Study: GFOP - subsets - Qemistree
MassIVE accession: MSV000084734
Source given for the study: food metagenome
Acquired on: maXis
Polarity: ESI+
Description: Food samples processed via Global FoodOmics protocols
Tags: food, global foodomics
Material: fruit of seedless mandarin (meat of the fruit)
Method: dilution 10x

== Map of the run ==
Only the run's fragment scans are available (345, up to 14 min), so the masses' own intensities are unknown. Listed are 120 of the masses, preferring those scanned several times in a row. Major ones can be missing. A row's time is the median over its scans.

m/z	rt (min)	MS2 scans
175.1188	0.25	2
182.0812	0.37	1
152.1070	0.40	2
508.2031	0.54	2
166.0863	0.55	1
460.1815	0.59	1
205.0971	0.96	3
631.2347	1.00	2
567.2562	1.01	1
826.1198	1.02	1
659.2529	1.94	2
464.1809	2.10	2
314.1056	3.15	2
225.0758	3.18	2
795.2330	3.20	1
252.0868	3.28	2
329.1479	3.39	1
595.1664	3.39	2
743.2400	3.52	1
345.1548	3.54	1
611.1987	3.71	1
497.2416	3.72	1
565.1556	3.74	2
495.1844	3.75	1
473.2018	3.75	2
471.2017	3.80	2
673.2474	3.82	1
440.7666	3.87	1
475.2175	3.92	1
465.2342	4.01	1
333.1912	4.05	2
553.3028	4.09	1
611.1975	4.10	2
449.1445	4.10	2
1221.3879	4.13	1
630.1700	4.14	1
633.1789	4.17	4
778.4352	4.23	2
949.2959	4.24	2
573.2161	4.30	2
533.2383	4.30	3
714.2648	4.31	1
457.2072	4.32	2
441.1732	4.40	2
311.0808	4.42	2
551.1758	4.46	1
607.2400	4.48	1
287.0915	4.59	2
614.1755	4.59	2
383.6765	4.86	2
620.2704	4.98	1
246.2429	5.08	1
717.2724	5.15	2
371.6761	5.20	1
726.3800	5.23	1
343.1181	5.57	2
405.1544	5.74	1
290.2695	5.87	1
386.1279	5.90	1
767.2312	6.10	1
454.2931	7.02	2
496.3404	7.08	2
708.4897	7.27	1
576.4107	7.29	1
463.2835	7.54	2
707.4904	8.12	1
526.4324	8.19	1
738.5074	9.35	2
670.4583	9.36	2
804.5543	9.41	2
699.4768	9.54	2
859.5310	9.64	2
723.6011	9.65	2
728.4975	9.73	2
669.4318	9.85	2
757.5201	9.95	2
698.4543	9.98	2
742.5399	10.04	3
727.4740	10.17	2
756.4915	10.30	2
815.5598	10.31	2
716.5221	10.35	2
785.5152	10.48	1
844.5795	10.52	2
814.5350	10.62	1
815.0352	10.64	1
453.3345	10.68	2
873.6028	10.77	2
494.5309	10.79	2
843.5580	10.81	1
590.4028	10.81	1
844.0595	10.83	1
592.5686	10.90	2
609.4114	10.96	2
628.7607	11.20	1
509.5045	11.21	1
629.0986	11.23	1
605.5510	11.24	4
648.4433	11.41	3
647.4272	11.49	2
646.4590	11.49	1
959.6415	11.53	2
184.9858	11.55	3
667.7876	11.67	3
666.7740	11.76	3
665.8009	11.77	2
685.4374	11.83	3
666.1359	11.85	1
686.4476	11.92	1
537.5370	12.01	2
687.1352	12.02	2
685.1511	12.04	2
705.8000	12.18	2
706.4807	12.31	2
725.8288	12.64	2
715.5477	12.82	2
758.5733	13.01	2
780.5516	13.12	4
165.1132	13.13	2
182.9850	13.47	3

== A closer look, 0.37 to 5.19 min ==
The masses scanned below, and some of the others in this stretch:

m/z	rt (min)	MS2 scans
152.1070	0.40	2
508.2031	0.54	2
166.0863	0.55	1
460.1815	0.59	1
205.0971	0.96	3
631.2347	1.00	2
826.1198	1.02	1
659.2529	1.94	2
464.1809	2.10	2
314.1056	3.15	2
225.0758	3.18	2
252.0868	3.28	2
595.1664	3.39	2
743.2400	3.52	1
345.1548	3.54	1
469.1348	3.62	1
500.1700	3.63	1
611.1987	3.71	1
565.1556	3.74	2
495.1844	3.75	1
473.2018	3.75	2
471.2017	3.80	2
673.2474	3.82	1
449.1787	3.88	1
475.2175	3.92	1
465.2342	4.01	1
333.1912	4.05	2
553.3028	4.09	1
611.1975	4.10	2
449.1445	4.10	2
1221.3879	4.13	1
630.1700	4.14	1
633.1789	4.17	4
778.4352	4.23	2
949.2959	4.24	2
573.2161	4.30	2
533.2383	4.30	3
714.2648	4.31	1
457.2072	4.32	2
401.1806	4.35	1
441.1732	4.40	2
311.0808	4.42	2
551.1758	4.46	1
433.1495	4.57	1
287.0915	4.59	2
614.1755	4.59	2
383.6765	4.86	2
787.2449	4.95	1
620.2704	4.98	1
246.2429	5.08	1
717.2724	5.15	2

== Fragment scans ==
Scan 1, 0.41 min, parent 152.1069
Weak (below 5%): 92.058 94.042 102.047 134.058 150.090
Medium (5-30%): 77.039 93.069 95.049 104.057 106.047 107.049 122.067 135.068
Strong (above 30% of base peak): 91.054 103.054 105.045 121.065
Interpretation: C9H13NO, seen as [M+H]+. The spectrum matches N-Methyltyramine, CNCCc1ccc(O)cc1 (MSI level 2).
Peaks: 121.065 C8H9O+ (CH5N lost); 103.054 C8H7+; 95.049 C6H7O+ (piece *c1ccc(O)cc1); 93.069 C7H9+ (C2H5NO lost); 91.054 C7H7+ benzyl/tropylium; 77.039 C6H5+ phenyl

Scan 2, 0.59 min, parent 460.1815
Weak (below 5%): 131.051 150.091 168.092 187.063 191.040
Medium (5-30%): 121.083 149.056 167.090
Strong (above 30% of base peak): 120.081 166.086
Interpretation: Composition C20H30NO11+; not identified further. Likely class: Carboxylic acids and derivatives.
Peaks: 166.086 C9H12NO2+; 120.081 C8H10N+

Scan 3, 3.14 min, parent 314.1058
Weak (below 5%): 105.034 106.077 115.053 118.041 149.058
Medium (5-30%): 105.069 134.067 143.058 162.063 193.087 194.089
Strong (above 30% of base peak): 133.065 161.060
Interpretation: Composition C14H20NO5S+; not identified further.
Peaks: 193.087 C11H13O3+; 161.060 C10H9O2+; 133.065 C9H9O+; 105.069 C8H9+

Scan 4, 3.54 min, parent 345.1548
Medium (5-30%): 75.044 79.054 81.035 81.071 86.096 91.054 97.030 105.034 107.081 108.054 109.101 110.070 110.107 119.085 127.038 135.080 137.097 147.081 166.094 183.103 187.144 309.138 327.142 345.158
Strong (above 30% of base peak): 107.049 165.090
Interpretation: Composition C16H25O8+; not identified further.
Peaks: 345.158 precursor; 165.090 C10H13O2+; 147.081 C10H11O+; 137.097 C9H13O+; 135.080 C9H11O+; 127.038 C6H7O3+; 119.085 C9H11+; 109.101 C8H13+; 107.049 C7H7O+; 105.034 C7H5O+; 91.054 C7H7+; 79.054 C6H7+; 75.044 C3H7O2+

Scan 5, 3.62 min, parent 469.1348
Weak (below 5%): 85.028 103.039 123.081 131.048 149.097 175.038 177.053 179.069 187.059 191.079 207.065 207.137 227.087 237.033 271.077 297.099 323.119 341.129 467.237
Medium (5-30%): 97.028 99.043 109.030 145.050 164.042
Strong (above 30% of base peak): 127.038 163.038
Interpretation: Ion C21H25O12+, likely [M+H]+ of C21H24O12; structure open. Likely class: Saccharolipids.
Peaks: 163.038 C9H7O3+; 145.050 C6H9O4+; 127.038 C6H7O3+; 99.043 C5H7O2+; 97.028 C5H5O2+
Candidates for C21H24O12 [M+H]+, with the chance of each: 22% CC(O)(CC(=O)O)CC(=O)OCC1OC(Oc2ccc3ccc(=O)oc3c2)C(O)C(O)C1O (in silico); 78% something else

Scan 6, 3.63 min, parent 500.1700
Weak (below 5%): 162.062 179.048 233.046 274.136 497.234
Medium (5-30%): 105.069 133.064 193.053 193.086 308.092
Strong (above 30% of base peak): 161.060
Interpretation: Ion C21H30N3O9S+, likely [M+H]+ of C21H29N3O9S; structure open.
Peaks: 193.086 C11H13O3+; 193.053 C7H13O4S+; 161.060 C10H9O2+; 133.064 C7H7N3+•
Candidates for C21H29N3O9S [M+H]+, with the chance of each: 43% S-sinapylglutathione, COc1cc(C=CCSCC(NC(=O)CCC(N)C(=O)O)C(=O)NCC(=O)O)cc(OC)c1O; 6% sinapyl-glutathione, COc1cc(C=CCNC(CCC(=O)NC(CS)C(=O)NCC(=O)O)C(=O)O)cc(OC)c1O; 51% something else

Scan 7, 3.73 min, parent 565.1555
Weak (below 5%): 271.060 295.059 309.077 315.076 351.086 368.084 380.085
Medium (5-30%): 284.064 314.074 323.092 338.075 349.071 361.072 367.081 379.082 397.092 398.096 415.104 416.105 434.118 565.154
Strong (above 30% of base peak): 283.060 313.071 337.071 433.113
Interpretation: Ion C26H29O14+, likely [M+H]+ of C26H28O14; structure open.
Peaks: 565.154 precursor; 433.113 C21H21O10+; 415.104 C21H19O9+; 397.092 C21H17O8+; 367.081 C20H15O7+; 351.086 C20H15O6+; 337.071 C19H13O6+; 323.092 C19H15O5+; 313.071 C17H13O6+; 283.060 C16H11O5+
Candidates for C26H28O14 [M+H]+, with the chance of each: 34% O=c1cc(-c2ccc(O)cc2)oc2c(C3OC(CO)C(O)C(O)C3OC3OCC(O)C(O)C3O)c(O)cc(O)c12; 13% Isovitexin 2''-O-arabinoside, O=c1cc(-c2ccc(O)cc2)oc2cc(O)c(C3OC(CO)C(O)C(O)C3OC3OCC(O)C(O)C3O)c(O)c12; 53% something else

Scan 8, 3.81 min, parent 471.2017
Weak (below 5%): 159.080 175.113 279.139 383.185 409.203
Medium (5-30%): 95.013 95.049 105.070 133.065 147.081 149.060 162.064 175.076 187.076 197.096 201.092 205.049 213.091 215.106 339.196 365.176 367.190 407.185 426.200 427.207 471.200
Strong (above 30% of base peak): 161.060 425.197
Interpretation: C26H30O8, [M+H]+: Limonin or an isomer (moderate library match). CC1(C)OC2CC(=O)OCC23C1CC(=O)C1(C)C3CCC2(C)C(c3ccoc3)OC(=O)C3OC321.
Peaks: 471.200 precursor; 425.197 C25H29O6+ (CH2O2 lost); 409.203 C25H29O5+ (CH2O3 lost); 407.185 C25H27O5+ (CH2O2 + H2O lost); 383.185 C23H27O5+ (C3H4O3 lost); 367.190 C23H27O4+; 365.176 C23H25O4+; 339.196 C22H27O3+; 279.139 C19H19O2+; 215.106 C14H15O2+; 213.091 C14H13O2+; 205.049 C11H9O4+; 201.092 C13H13O2+; 197.096 C14H13O+; 187.076 C12H11O2+; 175.076 C11H11O2+; 161.060 C10H9O2+; 159.080 C11H11O+; 149.060 C9H9O2+; 147.081 C10H11O+; 133.065 C9H9O+; 105.070 C8H9+; 95.049 C6H7O+; 95.013 C5H3O2+

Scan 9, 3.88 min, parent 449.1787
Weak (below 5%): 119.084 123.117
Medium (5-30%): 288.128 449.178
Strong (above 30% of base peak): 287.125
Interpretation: Composition C21H30NaO9+; not identified further.
Peaks: 449.178 precursor; 287.125 C15H20NaO4+
Candidates for C21H30O9 [M+Na]+, with the chance of each: 22% CC1=CC2OC(=O)C(C)C2CCC(C(=O)OC2OC(CO)C(O)C(O)C2O)=CCC1; 78% something else

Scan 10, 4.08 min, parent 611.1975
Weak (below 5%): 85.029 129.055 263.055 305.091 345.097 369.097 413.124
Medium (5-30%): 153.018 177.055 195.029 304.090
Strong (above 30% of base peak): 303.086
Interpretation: Tentatively Hesperidin, COc1ccc(C2CC(=O)c3c(O)cc(OC4OC(COC5OC(C)C(O)C(O)C5O)C(O)C(O)C4O)cc3O2)cc1O or a related isomer (C28H34O15, [M+H]+).
Peaks: 303.086 C16H15O6+; 263.055 C13H11O6+; 195.029 C9H7O5+; 177.055 C10H9O3+; 153.018 C7H5O4+; 129.055 C6H9O3+

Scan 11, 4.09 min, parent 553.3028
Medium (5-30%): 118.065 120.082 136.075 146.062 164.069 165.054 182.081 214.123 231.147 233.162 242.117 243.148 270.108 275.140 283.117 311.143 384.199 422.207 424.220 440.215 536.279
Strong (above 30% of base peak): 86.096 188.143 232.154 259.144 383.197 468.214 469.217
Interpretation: Composition C30H41N4O6+; not identified further.
Peaks: 468.214 C25H30N3O6+ (C5H11N lost); 422.207 C24H28N3O4+; 383.197 C22H27N2O4+; 283.117 C14H19O6+; 270.108 C11H16N3O5+; 259.144 C15H19N2O2+; 243.148 C15H19N2O+; 242.117 C15H16NO2+; 232.154 C11H22NO4+; 214.123 C14H16NO+; 188.143 C13H18N+; 182.081 C9H12NO3+; 165.054 C9H9O3+; 164.069 C7H8N4O+•; 136.075 C8H10NO+; 120.082 C8H10N+; 118.065 C8H8N+; 86.096 C5H12N+

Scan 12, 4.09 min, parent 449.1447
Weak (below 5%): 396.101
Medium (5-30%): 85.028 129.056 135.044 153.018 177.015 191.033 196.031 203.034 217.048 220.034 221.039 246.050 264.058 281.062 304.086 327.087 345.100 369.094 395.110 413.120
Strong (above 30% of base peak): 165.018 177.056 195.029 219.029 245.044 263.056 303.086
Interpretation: Ion C22H25O10+, likely [M+H]+ of C22H24O10; structure open.
Peaks: 327.087 C18H15O6+; 303.086 C16H15O6+; 245.044 C13H9O5+; 219.029 C11H7O5+; 203.034 C11H7O4+; 195.029 C9H7O5+; 165.018 C8H5O4+; 153.018 C7H5O4+; 135.044 C8H7O2+; 85.028 C4H5O2+

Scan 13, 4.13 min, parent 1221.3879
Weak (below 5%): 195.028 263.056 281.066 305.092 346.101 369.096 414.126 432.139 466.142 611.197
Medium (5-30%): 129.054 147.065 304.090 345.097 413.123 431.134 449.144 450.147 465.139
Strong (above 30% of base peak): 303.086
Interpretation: Appears at about the same time as scan 10, and the two masses fit one molecule, C28H34O15, as [M+H]+ there and [2M+H]+ here. That would make the ion C56H69O30+.
Peaks: 465.139 C22H25O11+; 449.144 C22H25O10+; 431.134 C22H23O9+; 413.123 C22H21O8+; 369.096 C20H17O7+; 345.097 C18H17O7+; 303.086 C16H15O6+; 281.066 C13H13O7+; 147.065 C6H11O4+; 129.054 C6H9O3+

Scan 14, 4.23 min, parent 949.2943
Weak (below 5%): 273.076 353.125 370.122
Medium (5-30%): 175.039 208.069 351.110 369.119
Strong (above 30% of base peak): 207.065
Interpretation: Composition C44H53O23+; not identified further.
Peaks: 369.119 C17H21O9+; 207.065 C11H11O4+; 175.039 C10H7O3+

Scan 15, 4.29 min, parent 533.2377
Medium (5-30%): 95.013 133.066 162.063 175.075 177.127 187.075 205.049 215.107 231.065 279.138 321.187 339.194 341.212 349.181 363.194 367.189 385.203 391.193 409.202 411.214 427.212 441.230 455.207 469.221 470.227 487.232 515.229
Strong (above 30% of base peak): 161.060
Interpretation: Ion C28H37O10+, likely [M+H]+ of C28H36O10; structure open.
Peaks: 515.229 C28H35O9+ (H2O lost); 487.232 C27H35O8+ (CH2O2 lost); 469.221 C27H33O7+ (CH2O2 + H2O lost); 455.207 C26H31O7+ (C2H6O3 lost); 427.212 C25H31O6+; 409.202 C25H29O5+; 385.203 C23H29O5+; 367.189 C23H27O4+; 349.181 C23H25O3+; 341.212 C22H29O3+; 279.138 C19H19O2+; 231.065 C13H11O4+; 215.107 C14H15O2+; 205.049 C11H9O4+; 187.075 C12H11O2+; 177.127 C12H17O+; 175.075 C11H11O2+; 161.060 C10H9O2+; 133.066 C9H9O+; 95.013 C5H3O2+
Candidates for C28H36O10 [M+H]+, with the chance of each: 48% Nomilinic acid, CC(=O)OC(CC(=O)O)C1(C)C(C(C)(C)O)CC(=O)C2(C)C1CCC1(C)C(c3ccoc3)OC(=O)C3OC312; 6% CC(=O)OC(C)(C)C1C(=O)CC2(C)C(CCC3(C)C(c4ccoc4)OC(=O)C4OC432)C1(C)C(O)CC(=O)O; 5% CC(=O)OC1CC2C(C)(C)OC(=O)CC(O)C2(C)C2C(O)CC3(C)C(c4ccoc4)OC(=O)C4OC43C12C; 41% something else

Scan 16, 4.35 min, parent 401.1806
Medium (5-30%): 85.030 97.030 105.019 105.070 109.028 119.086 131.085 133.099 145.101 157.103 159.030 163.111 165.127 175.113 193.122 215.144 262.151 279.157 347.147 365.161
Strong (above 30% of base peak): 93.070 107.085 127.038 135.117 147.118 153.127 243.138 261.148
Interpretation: Composition C19H29O9+; not identified further.
Peaks: 365.161 C19H25O7+ (2 H2O lost); 261.148 C16H21O3+; 243.138 C16H19O2+; 193.122 C12H17O2+; 165.127 C11H17O+; 163.111 C11H15O+; 153.127 C10H17O+; 147.118 C11H15+; 145.101 C11H13+; 135.117 C10H15+; 131.085 C10H11+; 127.038 C6H7O3+; 119.086 C9H11+; 109.028 C6H5O2+; 107.085 C8H11+; 105.070 C8H9+; 105.019 C3H5O4+; 93.070 C7H9+

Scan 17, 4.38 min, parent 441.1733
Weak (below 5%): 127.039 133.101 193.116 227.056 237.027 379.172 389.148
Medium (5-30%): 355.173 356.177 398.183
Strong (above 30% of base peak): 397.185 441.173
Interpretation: Ion C19H30NaO10+, likely [M+Na]+ of C19H30O10; structure open.
Peaks: 441.173 precursor; 397.185 C18H30NaO8+ (CO2 lost); 355.173 C16H28NaO7+ (C3H2O3 lost); 127.039 C6H7O3+

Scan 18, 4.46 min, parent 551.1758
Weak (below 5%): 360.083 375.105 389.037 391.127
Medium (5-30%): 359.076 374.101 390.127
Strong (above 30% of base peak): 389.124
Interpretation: Ion C26H31O13+, likely [M+H]+ of C26H30O13; structure open.
Peaks: 389.124 C20H21O8+; 374.101 C19H18O8+•; 359.076 C18H15O8+

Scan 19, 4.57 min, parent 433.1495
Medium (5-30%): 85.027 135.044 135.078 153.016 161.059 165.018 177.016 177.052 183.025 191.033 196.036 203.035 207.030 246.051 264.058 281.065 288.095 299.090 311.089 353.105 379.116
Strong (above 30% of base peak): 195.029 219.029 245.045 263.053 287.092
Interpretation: Ion C22H25O9+, likely [M+H]+ of C22H24O9; structure open.
Peaks: 379.116 C22H19O6+ (3 H2O lost); 287.092 C16H15O5+; 281.065 C13H13O7+; 245.045 C13H9O5+; 219.029 C11H7O5+; 195.029 C9H7O5+; 165.018 C8H5O4+; 161.059 C10H9O2+; 135.044 C8H7O2+; 85.027 C4H5O2+
Candidates for C22H24O9 [M+H]+, with the chance of each: 6% Isosakuranetin 7-O-rhamnoside, COc1ccc(C2CC(=O)c3c(O)cc(OC4OC(C)C(O)C(O)C4O)cc3O2)cc1; 4% COc1ccc(C2CC(=O)c3c(O)cc(O)c(C4OC(C)C(O)C(O)C4O)c3O2)cc1 (in silico); 90% something else

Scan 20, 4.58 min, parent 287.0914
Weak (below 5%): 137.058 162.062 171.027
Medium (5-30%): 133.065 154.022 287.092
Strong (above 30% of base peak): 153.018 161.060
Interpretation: [M+H]+ of isosakuranetin (C16H14O5); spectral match. COc1ccc(C2CC(=O)c3c(O)cc(O)cc3O2)cc1.
Peaks: 287.092 precursor; 161.060 C10H9O2+; 153.018 C7H5O4+; 133.065 C9H9O+

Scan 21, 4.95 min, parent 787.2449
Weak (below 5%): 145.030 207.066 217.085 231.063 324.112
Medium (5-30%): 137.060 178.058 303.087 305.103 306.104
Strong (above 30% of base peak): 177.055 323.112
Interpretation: Composition C38H43O18+; not identified further.
Peaks: 323.112 C16H19O7+; 305.103 C16H17O6+; 303.087 C16H15O6+; 177.055 C10H9O3+; 137.060 C8H9O2+

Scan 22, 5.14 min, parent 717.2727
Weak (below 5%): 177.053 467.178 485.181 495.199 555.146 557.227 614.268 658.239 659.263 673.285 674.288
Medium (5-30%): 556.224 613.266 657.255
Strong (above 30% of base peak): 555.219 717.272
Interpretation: Ion C34H46NaO15+, likely [M+Na]+ of C34H46O15; structure open.
Peaks: 717.272 precursor; 673.285 C33H46NaO13+ (CO2 lost); 657.255 C34H41O13+; 613.266 C33H41O11+; 555.219 C28H36NaO10+; 555.146 C26H28NaO12+; 495.199 C26H32NaO8+; 485.181 C26H29O9+; 467.178 C19H31O13+; 177.053 C8H10NaO3+
Candidates for C34H46O15 [M+Na]+, with the chance of each: 23% Nomilin glucoside, CC(=O)OC1CC(=O)OC(C)(C)C2CC(=O)C3(C)C(CCC(C)(C(OC4OC(CO)C(O)C(O)C4O)c4ccoc4)C34OC4C(=O)O)C12C; 4% CC(=O)OC(CC(=O)O)C1(C)C(C(C)(C)OC2OC(CO)C(O)C(O)C2O)CC(=O)C2(C)C1CCC1(C)C(c3ccoc3)OC(=O)C3OC312; 73% something else

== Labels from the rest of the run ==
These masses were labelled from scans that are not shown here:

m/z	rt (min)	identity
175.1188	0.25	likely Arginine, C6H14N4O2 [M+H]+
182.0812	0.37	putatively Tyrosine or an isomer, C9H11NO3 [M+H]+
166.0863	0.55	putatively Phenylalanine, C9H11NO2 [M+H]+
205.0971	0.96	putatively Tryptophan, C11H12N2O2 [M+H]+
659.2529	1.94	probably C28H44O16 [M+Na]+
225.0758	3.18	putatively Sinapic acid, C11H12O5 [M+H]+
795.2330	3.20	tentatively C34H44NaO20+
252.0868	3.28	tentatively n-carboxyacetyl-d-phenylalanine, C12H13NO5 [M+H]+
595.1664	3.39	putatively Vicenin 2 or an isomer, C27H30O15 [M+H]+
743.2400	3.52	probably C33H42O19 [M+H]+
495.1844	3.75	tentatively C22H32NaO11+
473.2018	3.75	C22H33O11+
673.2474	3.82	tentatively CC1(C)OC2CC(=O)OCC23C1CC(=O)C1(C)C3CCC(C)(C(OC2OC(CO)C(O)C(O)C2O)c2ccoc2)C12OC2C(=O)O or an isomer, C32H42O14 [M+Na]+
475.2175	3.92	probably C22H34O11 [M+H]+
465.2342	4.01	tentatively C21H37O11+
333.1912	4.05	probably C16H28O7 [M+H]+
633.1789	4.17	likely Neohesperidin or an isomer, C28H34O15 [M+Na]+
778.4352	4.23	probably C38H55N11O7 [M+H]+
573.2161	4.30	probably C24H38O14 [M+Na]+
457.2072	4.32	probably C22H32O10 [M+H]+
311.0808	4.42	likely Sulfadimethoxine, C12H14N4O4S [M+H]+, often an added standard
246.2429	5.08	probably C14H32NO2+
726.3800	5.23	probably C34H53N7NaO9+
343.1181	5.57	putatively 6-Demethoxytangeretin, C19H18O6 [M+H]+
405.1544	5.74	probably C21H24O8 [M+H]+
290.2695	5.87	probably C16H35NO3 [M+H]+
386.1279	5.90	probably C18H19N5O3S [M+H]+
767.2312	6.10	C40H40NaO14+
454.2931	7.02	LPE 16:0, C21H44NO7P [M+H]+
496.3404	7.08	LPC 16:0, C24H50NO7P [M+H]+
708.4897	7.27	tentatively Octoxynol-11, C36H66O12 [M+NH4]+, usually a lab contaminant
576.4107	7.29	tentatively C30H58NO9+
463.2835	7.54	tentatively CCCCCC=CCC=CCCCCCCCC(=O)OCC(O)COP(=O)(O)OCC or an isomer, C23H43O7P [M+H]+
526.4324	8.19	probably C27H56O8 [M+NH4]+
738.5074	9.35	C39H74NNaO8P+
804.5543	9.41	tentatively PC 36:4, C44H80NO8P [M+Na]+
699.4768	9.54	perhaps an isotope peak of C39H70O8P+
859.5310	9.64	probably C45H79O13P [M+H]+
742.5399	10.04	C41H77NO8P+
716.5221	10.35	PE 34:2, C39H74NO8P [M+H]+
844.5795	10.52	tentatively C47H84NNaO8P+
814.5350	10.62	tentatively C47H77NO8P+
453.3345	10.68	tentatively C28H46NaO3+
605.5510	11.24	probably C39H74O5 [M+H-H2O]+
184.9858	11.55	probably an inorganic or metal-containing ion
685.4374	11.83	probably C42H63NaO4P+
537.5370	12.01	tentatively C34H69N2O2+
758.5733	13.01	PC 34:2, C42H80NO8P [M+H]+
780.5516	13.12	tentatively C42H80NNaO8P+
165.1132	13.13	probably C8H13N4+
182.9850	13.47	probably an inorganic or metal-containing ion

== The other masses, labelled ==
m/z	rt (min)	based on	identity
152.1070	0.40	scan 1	putatively N-Methyltyramine, C9H13NO [M+H]+
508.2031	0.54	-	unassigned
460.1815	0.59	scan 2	C20H30NO11+
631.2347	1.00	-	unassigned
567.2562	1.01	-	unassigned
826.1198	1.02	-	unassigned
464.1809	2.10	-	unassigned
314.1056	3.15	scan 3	C14H20NO5S+
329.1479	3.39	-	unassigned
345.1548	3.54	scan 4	C16H25O8+
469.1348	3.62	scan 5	probably C21H24O12 [M+H]+
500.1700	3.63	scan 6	probably C21H29N3O9S [M+H]+
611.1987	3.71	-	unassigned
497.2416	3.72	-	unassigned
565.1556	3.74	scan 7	probably C26H28O14 [M+H]+
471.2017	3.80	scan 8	tentatively Limonin or an isomer, C26H30O8 [M+H]+
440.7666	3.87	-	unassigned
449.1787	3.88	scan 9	C21H30NaO9+
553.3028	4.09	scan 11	C30H41N4O6+
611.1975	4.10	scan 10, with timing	tentatively Hesperidin or an isomer, C28H34O15 [M+H]+, though it may just be [M+H]+ of the molecule that gives 633.1789 (likely Neohesperidin or an isomer)
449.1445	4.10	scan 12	probably C22H24O10 [M+H]+
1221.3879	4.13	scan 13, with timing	probably [2M+H]+ of the molecule that gives 633.1789 (likely Neohesperidin or an isomer)
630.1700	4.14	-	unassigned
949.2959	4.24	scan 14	C44H53O23+
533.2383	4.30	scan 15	probably C28H36O10 [M+H]+
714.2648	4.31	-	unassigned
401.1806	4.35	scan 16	C19H29O9+
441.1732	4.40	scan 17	probably C19H30O10 [M+Na]+
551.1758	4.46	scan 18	probably C26H30O13 [M+H]+
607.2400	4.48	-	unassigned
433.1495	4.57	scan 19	probably C22H24O9 [M+H]+
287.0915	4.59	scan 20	putatively isosakuranetin, C16H14O5 [M+H]+
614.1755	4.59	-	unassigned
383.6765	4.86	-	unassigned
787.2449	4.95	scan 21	C38H43O18+
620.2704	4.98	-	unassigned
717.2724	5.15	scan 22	probably C34H46O15 [M+Na]+
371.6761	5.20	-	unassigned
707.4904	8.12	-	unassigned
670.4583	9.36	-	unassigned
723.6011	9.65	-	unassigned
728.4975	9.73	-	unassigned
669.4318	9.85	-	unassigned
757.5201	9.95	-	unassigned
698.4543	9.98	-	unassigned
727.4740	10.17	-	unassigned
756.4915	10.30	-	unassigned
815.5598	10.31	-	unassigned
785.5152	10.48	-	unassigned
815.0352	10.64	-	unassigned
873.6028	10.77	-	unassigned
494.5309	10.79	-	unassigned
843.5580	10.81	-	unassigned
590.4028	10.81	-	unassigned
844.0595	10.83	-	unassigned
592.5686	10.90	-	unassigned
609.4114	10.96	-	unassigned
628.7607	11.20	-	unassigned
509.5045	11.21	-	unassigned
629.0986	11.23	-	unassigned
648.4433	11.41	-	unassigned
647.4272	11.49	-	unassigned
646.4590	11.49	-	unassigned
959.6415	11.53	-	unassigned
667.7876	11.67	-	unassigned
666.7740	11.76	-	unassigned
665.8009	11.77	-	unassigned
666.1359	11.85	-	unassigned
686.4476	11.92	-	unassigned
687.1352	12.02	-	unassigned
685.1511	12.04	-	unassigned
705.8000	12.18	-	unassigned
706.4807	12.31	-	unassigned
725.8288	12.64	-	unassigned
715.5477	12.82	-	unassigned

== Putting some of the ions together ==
- At 4.17 min, 2 masses probably come from one molecule, likely Neohesperidin or an isomer (C28H34O15): 633.1789 [M+Na]+ and 1221.3879 [2M+H]+.